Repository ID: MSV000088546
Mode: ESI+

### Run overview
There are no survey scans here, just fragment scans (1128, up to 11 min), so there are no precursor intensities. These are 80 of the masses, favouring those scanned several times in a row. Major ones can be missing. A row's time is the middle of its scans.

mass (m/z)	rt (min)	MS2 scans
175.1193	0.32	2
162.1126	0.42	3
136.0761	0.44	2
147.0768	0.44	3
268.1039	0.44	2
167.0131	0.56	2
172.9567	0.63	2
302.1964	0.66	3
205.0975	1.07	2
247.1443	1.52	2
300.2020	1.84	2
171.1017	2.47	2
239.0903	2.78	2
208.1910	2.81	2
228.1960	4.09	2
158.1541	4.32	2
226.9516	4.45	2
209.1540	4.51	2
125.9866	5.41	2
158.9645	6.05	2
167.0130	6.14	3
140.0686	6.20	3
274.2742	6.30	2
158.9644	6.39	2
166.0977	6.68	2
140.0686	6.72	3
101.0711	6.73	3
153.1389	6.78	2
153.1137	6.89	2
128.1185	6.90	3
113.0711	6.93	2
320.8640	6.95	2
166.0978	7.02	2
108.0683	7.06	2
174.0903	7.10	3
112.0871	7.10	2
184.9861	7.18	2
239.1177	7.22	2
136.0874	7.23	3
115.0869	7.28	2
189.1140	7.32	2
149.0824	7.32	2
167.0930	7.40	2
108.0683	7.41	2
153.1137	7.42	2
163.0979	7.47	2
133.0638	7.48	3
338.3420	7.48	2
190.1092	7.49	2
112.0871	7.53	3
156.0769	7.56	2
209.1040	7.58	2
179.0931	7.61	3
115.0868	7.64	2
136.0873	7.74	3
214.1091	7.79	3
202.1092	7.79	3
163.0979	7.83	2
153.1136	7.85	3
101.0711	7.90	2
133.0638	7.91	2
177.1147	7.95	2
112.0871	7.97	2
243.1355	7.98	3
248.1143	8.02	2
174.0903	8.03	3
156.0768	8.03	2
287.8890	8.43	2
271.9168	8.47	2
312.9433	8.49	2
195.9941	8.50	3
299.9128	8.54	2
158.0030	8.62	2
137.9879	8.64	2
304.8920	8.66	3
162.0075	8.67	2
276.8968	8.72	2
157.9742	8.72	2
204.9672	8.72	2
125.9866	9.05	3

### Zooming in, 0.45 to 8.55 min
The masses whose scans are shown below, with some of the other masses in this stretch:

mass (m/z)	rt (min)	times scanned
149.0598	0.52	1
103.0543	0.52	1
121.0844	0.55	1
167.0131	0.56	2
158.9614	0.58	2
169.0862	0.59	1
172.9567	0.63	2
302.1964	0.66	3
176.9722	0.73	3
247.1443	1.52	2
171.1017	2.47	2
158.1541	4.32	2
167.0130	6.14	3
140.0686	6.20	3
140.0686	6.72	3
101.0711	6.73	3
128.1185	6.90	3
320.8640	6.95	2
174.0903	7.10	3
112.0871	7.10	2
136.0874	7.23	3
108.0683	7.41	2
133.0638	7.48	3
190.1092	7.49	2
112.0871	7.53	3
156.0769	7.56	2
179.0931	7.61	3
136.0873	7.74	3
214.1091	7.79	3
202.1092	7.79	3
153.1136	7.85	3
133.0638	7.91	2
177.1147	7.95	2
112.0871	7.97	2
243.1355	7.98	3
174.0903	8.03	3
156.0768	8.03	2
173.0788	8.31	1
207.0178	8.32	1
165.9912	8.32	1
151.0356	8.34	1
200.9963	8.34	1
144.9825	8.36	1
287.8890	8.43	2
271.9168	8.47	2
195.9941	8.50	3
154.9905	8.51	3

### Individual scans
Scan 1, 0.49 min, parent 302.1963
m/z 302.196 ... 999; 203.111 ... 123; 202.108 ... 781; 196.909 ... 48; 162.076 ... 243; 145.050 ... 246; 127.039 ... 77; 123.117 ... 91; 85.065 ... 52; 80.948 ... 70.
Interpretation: Likely CC1(C)CC(O)CC(C)(C)N1CCOC(=O)CCC(=O)O (C15H27NO5, [M+H]+).
Candidates for C15H27NO5 [M+H]+, with the chance of each:
CC1(C)CC(O)CC(C)(C)N1CCOC(=O)CCC(=O)O: 70%
something else: 30%
Peaks:
85.065: C5H9O+
123.117: C9H15+
127.039: C6H7O3+
145.050: C6H9O4+ (*CCOC(=O)CCC(=O)O)
162.076: C6H12NO4+
202.108: C9H16NO4+
302.196: precursor

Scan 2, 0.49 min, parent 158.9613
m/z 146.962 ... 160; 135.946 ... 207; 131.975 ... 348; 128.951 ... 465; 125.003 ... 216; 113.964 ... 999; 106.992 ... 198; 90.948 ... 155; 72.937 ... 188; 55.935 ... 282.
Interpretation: Reads as salt cluster ion.

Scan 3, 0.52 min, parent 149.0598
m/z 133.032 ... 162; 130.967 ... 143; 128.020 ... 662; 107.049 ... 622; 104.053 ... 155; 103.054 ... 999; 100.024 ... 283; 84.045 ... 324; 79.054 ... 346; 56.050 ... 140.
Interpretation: Likely formula C9H8O2 ([M+H]+, ion C9H9O2+). Some main peaks are unassigned, so the spectrum may be mixed.

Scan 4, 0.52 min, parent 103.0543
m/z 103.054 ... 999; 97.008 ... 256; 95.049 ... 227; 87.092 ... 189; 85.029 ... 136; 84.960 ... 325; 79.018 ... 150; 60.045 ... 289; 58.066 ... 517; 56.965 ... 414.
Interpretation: Composition C8H7+; not identified further. Possibly formed in the source. Some main peaks are unassigned, so the spectrum may be mixed.

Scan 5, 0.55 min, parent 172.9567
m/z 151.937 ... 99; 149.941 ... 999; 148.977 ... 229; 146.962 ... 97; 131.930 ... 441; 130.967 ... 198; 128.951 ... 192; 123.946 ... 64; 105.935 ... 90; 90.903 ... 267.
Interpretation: Reads as inorganic or metal-containing ion.

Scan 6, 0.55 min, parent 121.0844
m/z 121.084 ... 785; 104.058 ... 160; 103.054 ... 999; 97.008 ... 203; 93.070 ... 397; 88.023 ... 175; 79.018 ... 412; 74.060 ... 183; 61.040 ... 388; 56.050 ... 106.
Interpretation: Ion formula probably C8H10N+. The selected precursor is its M+1 isotope peak.

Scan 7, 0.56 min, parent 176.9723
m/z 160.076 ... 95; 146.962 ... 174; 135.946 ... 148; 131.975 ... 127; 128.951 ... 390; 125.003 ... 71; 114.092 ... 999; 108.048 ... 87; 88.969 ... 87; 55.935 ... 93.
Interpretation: Reads as inorganic or metal-containing ion.

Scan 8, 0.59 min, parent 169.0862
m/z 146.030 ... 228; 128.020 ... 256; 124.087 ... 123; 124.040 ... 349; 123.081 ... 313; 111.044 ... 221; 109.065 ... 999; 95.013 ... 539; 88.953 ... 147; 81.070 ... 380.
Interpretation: Likely formula C9H12O3 ([M+H]+, ion C9H13O3+).
Candidates for C9H12O3 [M+H]+, with the chance of each:
1-Ipomeanol, CC(=O)CCC(O)c1ccoc1: 11%
something else: 89%
Peaks:
81.070: C6H9+ (loss of C3H4O3)
95.013: C5H3O2+ (loss of C4H10O)
109.065: C7H9O+ (loss of C2H4O2)
111.044: C6H7O2+ (loss of C3H6O)
123.081: C8H11O+ (loss of CH2O2)

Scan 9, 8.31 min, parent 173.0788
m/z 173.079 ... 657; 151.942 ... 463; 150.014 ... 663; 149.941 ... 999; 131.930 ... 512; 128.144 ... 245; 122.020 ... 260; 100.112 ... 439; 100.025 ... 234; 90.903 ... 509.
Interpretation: Ion formula probably C6H14NaO4+. The call may need more than this one scan. Some main peaks are unassigned, so the spectrum may be mixed.

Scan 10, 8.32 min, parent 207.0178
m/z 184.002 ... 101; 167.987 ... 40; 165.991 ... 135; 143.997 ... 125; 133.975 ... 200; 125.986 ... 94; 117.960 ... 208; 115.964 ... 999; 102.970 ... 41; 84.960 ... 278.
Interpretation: Reads as inorganic or metal-containing ion.

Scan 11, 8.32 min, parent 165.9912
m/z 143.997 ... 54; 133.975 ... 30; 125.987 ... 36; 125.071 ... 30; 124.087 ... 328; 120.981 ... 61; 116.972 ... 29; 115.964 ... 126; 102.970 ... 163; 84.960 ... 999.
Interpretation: Reads as inorganic or metal-containing ion. This scan alone may not settle the call.

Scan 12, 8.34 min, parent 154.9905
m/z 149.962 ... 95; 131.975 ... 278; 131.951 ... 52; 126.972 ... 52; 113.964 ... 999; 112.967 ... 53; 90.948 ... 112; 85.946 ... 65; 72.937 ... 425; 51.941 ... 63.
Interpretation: Reads as inorganic or metal-containing ion.

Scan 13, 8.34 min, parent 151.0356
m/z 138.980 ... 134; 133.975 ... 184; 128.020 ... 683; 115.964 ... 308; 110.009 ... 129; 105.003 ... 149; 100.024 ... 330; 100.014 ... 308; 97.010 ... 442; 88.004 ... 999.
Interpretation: Probably not a sample metabolite as such: magnesium adduct ion, MgC5H7N2O2+. This scan alone may not settle the call.

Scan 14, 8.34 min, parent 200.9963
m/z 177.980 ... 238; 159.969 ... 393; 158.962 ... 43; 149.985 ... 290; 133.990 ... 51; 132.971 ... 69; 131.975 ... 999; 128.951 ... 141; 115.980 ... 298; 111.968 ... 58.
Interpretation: Reads as inorganic or metal-containing ion.

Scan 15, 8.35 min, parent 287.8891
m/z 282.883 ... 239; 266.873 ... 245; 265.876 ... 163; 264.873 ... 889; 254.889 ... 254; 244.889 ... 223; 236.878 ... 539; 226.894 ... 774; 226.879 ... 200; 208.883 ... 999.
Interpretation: Reads as inorganic or metal-containing ion.

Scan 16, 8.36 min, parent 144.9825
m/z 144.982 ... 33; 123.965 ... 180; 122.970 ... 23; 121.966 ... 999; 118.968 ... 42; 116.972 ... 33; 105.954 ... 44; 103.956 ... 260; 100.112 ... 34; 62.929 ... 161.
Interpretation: Reads as inorganic or metal-containing ion.

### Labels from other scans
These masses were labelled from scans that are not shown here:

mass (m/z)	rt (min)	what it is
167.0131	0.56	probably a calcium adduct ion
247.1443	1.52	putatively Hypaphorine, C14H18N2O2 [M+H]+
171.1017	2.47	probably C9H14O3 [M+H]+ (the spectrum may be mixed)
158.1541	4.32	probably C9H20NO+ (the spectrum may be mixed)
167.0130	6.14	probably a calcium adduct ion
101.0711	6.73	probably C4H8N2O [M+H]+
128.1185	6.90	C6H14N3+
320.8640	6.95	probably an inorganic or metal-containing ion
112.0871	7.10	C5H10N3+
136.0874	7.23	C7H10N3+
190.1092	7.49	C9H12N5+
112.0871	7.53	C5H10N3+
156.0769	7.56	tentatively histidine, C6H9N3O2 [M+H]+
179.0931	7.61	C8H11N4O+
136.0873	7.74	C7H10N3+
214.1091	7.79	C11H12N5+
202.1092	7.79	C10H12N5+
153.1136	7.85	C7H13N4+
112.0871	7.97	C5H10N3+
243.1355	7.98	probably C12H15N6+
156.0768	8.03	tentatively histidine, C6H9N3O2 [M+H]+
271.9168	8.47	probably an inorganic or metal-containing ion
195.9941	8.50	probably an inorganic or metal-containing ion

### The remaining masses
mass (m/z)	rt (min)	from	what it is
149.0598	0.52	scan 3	probably C9H8O2 [M+H]+ (the spectrum may be mixed)
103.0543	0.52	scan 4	probably C8H7+ (the spectrum may be mixed)
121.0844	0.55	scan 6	perhaps an isotope peak of C8H10N+
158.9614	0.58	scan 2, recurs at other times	probably a salt cluster ion (perhaps background, or a peak's tail)
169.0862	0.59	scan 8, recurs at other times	probably C9H12O3 [M+H]+ (perhaps background, or a peak's tail)
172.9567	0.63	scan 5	probably an inorganic or metal-containing ion
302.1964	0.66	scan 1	likely CC1(C)CC(O)CC(C)(C)N1CCOC(=O)CCC(=O)O, C15H27NO5 [M+H]+, usually a lab contaminant
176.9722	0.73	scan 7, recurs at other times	probably an inorganic or metal-containing ion (perhaps background, or a peak's tail)
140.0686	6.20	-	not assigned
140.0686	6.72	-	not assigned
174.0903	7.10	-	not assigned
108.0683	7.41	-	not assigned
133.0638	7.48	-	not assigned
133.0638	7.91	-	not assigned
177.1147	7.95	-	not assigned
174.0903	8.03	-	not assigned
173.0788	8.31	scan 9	tentatively C6H14NaO4+ (the spectrum may be mixed)
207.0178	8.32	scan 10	probably an inorganic or metal-containing ion
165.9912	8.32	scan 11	probably an inorganic or metal-containing ion
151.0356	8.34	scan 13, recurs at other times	probably a magnesium adduct ion (perhaps background, or a peak's tail)
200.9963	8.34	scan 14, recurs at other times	probably an inorganic or metal-containing ion (perhaps background, or a peak's tail)
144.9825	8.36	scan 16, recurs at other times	probably an inorganic or metal-containing ion (perhaps background, or a peak's tail)
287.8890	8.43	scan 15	probably an inorganic or metal-containing ion
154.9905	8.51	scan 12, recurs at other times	probably an inorganic or metal-containing ion (perhaps background, or a peak's tail)